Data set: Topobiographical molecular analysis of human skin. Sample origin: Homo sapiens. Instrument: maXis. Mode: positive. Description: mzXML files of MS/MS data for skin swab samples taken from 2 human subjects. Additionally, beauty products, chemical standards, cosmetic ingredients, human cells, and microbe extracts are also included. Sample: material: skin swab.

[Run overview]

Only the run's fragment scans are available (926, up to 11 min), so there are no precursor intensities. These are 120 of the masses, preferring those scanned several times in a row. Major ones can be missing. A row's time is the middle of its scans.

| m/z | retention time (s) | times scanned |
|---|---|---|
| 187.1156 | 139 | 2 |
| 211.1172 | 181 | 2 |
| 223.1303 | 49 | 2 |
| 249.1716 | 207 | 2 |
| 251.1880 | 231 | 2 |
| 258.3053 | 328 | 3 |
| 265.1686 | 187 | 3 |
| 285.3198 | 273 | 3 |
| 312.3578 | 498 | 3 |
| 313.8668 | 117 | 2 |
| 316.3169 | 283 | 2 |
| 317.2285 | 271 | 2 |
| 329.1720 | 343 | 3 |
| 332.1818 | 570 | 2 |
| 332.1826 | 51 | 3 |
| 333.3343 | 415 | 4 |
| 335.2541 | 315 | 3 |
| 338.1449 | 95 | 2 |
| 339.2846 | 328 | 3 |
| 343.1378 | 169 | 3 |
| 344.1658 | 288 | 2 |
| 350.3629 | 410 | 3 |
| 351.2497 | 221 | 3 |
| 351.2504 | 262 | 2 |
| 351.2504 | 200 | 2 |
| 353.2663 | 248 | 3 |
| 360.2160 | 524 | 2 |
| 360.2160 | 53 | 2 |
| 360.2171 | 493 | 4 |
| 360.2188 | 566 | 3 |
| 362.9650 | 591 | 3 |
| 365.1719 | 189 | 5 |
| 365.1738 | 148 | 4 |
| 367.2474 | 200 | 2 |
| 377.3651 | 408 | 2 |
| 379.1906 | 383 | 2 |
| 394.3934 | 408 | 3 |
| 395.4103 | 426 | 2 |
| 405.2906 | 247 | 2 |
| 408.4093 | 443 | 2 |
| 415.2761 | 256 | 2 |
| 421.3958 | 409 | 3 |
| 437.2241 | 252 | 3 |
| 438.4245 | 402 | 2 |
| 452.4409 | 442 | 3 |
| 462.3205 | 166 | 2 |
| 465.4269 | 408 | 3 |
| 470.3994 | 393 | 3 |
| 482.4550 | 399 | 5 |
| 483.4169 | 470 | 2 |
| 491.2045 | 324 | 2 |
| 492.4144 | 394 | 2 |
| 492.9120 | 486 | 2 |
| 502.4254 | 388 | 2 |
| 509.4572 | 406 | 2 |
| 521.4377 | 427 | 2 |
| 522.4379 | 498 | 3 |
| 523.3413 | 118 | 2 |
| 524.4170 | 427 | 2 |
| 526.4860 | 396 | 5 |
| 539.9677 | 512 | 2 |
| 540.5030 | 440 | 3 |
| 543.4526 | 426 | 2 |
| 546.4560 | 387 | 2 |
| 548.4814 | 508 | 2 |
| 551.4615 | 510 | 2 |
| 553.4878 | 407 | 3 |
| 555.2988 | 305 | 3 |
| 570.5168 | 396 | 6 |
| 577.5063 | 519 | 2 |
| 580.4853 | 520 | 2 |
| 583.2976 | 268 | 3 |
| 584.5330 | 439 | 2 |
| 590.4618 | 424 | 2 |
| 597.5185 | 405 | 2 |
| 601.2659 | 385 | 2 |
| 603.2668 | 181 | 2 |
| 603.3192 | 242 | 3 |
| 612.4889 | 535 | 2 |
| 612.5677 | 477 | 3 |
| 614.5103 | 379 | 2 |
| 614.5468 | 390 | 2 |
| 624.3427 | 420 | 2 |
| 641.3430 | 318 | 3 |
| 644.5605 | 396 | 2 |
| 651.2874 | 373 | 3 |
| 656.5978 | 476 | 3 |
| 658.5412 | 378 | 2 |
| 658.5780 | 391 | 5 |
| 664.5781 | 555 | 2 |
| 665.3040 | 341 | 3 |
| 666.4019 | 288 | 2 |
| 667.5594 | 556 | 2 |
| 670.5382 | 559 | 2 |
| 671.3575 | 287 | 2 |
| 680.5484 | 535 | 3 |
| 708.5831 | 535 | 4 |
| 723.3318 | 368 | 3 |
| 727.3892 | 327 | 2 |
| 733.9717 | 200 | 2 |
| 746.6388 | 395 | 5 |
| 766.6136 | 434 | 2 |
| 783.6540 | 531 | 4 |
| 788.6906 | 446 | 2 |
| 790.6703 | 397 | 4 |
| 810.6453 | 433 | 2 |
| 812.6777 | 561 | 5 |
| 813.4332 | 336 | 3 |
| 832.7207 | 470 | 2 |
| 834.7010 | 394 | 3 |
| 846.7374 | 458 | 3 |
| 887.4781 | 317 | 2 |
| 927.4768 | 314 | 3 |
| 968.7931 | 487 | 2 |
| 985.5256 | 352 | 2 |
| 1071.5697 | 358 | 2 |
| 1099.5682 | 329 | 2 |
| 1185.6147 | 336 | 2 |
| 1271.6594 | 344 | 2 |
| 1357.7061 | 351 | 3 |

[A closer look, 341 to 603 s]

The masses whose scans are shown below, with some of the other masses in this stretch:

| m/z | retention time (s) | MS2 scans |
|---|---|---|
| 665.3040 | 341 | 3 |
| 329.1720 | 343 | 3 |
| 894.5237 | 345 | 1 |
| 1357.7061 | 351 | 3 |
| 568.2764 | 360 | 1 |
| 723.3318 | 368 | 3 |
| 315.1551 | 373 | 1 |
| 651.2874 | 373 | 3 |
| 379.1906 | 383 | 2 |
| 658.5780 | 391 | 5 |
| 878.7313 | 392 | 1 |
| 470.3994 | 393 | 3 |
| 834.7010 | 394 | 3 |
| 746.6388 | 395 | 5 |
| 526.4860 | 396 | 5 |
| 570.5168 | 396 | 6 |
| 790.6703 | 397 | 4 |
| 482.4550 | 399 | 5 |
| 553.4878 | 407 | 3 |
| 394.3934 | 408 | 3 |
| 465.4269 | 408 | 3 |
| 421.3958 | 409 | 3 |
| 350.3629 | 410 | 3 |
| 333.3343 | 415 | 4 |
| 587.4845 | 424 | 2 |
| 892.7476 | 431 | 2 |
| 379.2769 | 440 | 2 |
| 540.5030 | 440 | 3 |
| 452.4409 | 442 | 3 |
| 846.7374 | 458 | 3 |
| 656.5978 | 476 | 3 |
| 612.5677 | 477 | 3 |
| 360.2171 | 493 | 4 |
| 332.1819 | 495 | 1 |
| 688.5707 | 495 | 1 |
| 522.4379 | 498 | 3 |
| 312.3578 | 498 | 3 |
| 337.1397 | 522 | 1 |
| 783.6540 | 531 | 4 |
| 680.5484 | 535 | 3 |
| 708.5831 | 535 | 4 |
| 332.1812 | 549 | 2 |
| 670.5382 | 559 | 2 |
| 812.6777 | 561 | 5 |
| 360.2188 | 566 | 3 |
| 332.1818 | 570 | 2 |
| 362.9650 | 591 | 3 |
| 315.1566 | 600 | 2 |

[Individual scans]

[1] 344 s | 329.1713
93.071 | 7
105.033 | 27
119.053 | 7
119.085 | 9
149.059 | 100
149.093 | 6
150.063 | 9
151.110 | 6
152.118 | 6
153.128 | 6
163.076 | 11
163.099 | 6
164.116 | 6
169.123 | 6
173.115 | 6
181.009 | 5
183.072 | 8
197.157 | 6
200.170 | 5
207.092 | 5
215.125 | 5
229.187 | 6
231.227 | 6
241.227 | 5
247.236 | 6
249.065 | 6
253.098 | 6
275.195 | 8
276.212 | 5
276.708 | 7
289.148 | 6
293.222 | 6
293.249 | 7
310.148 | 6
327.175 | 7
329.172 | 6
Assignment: Ion formula probably C20H25O4+. A better scan would help confirm this.
Peak formulas, by exact mass: m/z 93.071 C7H9+; m/z 105.033 C7H5O+; m/z 119.085 C9H11+; m/z 149.059 C9H9O2+ (C11H16O2 lost); m/z 151.110 C10H15O+ (C10H10O3 lost); m/z 153.128 C10H17O+ (C10H8O3 lost); m/z 169.123 C10H17O2+ (C10H8O2 lost); m/z 173.115 C9H17O3+ (C11H8O lost); m/z 215.125 C11H19O4+ (C9H6 lost); m/z 329.172 C20H25O4+ (precursor)

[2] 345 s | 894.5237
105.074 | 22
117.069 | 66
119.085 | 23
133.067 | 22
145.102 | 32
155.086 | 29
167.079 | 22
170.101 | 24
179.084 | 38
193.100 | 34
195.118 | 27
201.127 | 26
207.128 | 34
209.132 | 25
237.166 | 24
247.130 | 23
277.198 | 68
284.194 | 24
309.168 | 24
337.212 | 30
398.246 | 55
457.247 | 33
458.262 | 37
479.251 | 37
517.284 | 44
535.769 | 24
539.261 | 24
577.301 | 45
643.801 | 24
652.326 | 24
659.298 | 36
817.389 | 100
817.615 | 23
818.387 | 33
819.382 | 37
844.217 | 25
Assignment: Ion formula probably C47H76NO15+.
Peak formulas, by exact mass: m/z 117.069 C9H9+; m/z 119.085 C9H11+; m/z 145.102 C11H13+; m/z 155.086 C12H11+; m/z 179.084 C14H11+; m/z 193.100 C15H13+; m/z 195.118 C15H15+; m/z 201.127 C14H17O+; m/z 209.132 C16H17+; m/z 237.166 C11H25O5+; m/z 247.130 C15H19O3+; m/z 277.198 C14H29O5+; m/z 309.168 C17H25O5+; m/z 337.212 C23H29O2+; m/z 398.246 C28H32NO+; m/z 457.247 C34H33O+; m/z 517.284 C22H45O13+; m/z 539.261 C24H43O13+; m/z 652.326 C33H50NO12+
Ranked candidates for C47H75NO15 [M+H]+: CC1C=CC=CC=CC=CC=CC=CC=CC(OC2OC(C)C(O)C(N)C2O)CC2OC(O)(CC(O)C(O)CCC(O)CC(O)CC(O)CC(=O)OC(C)C(C)C1O)CC(O)C2C (0.38); CC1C=CC=CC=CC=CC=CC=CC=CC(OC2OC(C)C(O)C(N)C2O)CC2OC(O)(CC(O)CC(O)C(O)CCC(O)CC(O)CC(=O)OC(C)C(C)C1O)CC(O)C2C (0.04); other (0.58)

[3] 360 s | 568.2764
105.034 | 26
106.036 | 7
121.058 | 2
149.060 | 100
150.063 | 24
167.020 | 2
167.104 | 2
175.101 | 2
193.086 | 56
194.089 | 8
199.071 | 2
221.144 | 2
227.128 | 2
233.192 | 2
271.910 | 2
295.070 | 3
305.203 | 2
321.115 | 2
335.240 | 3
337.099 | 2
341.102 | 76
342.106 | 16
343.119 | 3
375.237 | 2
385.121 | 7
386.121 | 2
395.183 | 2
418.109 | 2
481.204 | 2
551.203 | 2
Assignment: Ion formula probably C28H42NO11+.
Peak formulas, by exact mass: m/z 105.034 C7H5O+; m/z 149.060 C9H9O2+; m/z 193.086 C11H13O3+; m/z 341.102 C12H21O11+

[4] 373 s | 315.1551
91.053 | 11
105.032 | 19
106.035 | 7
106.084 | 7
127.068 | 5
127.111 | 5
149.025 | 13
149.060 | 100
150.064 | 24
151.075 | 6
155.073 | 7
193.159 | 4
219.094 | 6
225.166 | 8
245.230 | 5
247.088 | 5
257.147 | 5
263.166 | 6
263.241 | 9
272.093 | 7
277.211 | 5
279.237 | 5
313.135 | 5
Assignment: Ion formula probably C17H24NaO4+.
Peak formulas, by exact mass: m/z 91.053 C7H7+; m/z 127.111 C8H15O+ (C9H9NaO3 lost); m/z 149.060 C9H9O2+ (C8H15NaO2 lost); m/z 151.075 C9H11O2+ (C8H13NaO2 lost); m/z 193.159 C13H21O+ (C4H3NaO3 lost); m/z 263.166 C16H23O3+ (CHNaO lost)
Ranked candidates for C17H24O4 [M+Na]+: 2-octanoyloxyethyl benzoate, CCCCCCCC(=O)OCCOC(=O)c1ccccc1 (0.18); 2-(2-ethylhexanoyloxy)ethyl benzoate, CCCCC(CC)C(=O)OCCOC(=O)c1ccccc1 (0.05); other (0.77)

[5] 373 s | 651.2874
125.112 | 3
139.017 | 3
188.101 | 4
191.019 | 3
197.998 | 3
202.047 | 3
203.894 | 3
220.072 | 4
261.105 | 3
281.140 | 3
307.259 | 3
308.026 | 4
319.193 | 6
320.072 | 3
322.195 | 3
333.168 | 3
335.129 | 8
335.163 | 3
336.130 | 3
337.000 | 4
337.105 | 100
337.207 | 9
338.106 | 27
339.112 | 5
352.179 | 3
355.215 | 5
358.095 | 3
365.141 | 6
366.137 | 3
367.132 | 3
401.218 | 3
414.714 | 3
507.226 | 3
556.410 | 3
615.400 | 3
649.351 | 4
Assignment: Ion formula probably C38H44NaO8+. This ion alone may not settle the call.
Peak formulas, by exact mass: m/z 335.129 C21H19O4+

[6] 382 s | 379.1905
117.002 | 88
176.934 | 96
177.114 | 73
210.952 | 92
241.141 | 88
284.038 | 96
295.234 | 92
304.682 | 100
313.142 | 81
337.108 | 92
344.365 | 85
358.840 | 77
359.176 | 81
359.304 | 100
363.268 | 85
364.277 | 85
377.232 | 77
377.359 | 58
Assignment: Ion formula probably C22H28NaO4+. This ion alone may not settle the call.

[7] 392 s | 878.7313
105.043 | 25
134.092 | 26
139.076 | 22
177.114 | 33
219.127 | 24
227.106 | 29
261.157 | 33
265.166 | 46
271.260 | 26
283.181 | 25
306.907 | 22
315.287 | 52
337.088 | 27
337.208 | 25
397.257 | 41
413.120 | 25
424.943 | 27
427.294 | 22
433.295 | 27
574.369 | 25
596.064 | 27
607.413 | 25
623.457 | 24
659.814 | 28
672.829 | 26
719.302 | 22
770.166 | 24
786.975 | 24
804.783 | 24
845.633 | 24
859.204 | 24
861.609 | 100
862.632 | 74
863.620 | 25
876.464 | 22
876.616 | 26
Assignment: Ion formula probably C56H96NO6+. A better scan would help confirm this.

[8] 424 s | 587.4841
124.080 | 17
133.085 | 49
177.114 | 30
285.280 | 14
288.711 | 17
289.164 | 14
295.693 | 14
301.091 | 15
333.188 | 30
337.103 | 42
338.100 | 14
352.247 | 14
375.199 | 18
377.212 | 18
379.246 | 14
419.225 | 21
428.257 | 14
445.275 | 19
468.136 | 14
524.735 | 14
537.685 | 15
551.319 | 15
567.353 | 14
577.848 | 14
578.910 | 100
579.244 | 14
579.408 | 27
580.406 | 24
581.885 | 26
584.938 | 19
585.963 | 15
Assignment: Ion formula probably C34H67O7+. A better scan would help confirm this.

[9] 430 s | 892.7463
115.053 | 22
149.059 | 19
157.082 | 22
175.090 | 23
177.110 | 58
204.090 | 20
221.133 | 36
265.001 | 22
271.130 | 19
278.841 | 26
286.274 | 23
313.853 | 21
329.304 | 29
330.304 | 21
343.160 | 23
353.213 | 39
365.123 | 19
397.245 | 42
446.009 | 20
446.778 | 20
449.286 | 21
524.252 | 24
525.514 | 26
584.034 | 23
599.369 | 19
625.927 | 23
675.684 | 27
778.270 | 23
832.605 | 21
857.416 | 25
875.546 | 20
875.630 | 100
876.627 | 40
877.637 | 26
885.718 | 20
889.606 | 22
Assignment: Ion formula probably C57H98NO6+. A better scan would help confirm this.

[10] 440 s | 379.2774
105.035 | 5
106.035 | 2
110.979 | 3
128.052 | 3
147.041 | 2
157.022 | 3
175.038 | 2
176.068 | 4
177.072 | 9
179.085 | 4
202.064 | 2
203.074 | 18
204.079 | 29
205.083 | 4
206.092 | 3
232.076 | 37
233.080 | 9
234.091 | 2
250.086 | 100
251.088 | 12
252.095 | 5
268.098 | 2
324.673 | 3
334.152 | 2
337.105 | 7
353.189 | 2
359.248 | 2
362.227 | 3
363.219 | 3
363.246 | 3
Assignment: Ion formula probably C21H40NaO4+. This ion alone may not settle the call. Much of the strong signal is not assigned to this ion.

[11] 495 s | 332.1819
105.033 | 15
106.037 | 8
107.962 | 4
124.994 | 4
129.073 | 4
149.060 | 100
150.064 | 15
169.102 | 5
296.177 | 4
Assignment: Ion formula probably C19H26NO4+. A better scan would help confirm this.
Peak formulas, by exact mass: m/z 105.033 C7H5O+; m/z 149.060 C9H9O2+ (C10H17NO2 lost)

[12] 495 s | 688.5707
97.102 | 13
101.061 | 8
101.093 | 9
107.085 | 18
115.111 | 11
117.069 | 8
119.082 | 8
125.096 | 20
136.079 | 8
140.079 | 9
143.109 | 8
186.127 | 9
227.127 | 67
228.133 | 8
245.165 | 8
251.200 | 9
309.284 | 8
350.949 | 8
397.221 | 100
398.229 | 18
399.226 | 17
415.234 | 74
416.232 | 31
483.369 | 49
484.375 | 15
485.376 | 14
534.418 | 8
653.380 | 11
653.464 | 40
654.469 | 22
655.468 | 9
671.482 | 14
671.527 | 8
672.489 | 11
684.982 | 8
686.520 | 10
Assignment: Likely formula C39H74O8 ([M+NH4]+, ion C39H78NO8+). Much of the strong signal is not assigned to this ion.

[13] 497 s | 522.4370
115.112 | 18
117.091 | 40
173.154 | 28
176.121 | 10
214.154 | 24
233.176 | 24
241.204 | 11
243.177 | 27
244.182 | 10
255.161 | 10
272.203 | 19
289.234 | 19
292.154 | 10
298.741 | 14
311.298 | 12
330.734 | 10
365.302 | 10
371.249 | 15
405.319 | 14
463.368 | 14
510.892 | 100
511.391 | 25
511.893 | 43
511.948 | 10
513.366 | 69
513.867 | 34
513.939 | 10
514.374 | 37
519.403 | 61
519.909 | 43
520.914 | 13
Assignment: Ion formula probably C28H60NO7+. A better scan would help confirm this.

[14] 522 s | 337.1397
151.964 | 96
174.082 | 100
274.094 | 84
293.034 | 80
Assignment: Ion formula probably C19H22NaO4+. This ion alone may not settle the call.

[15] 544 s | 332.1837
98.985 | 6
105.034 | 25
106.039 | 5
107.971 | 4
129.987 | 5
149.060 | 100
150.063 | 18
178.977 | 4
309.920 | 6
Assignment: Ion formula probably C19H26NO4+. A better scan would help confirm this.
Peak formulas, by exact mass: m/z 105.034 C7H5O+; m/z 149.060 C9H9O2+ (C10H17NO2 lost)

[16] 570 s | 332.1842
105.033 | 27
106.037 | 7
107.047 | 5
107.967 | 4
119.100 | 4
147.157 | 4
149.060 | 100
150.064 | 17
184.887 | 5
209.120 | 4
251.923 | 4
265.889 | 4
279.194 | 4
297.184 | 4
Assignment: Ion formula probably C19H26NO4+. A better scan would help confirm this.
Peak formulas, by exact mass: m/z 105.033 C7H5O+; m/z 107.047 C7H7O+; m/z 149.060 C9H9O2+ (C10H17NO2 lost)

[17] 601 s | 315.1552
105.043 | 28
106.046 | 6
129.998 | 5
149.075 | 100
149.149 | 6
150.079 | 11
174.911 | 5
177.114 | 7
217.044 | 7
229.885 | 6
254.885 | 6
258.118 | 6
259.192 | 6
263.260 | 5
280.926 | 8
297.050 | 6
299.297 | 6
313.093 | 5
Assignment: Ion formula probably C19H23O4+. A better scan would help confirm this. Much of the strong signal is not assigned to this ion.

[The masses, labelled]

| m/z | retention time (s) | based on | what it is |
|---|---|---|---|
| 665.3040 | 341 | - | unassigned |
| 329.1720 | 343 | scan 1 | tentatively C20H25O4+ |
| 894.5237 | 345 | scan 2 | tentatively C47H76NO15+ |
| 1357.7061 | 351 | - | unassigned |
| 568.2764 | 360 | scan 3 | tentatively C28H42NO11+ |
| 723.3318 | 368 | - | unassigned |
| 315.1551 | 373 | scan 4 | tentatively C17H24NaO4+ |
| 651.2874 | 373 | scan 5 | tentatively C38H44NaO8+ |
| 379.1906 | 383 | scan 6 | tentatively C22H28NaO4+ |
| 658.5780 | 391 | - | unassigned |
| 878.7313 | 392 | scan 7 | tentatively C56H96NO6+ |
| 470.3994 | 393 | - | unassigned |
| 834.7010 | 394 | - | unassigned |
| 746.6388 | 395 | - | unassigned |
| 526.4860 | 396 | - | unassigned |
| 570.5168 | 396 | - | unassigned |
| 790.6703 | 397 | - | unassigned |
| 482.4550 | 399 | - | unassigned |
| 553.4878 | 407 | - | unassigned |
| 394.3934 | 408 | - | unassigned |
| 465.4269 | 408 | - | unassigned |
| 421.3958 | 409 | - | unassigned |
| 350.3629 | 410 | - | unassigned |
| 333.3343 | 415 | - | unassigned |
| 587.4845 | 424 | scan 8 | tentatively C34H67O7+, in a PEG-type series, so probably a contaminant |
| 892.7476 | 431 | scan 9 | tentatively C57H98NO6+, in a PEG-type series, so probably a contaminant |
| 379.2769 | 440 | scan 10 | tentatively C21H40NaO4+ (the spectrum may be mixed) |
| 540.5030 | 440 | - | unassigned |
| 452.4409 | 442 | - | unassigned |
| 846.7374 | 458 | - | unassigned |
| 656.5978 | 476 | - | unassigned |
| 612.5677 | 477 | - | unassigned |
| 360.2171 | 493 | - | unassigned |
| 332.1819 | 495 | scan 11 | tentatively C19H26NO4+ |
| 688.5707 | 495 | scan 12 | probably C39H74O8 [M+NH4]+ (the spectrum may be mixed) |
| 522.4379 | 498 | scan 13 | tentatively C28H60NO7+ |
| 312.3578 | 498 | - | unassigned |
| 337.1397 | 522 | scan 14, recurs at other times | tentatively C19H22NaO4+ (perhaps background, or a peak's tail) |
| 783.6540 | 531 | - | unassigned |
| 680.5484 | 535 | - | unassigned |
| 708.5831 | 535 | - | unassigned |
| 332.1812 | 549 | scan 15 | tentatively C19H26NO4+ |
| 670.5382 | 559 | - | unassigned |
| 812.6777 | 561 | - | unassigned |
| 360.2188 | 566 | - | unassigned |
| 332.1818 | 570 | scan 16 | tentatively C19H26NO4+ |
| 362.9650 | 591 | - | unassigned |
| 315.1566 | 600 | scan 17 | tentatively C19H23O4+ (the spectrum may be mixed) |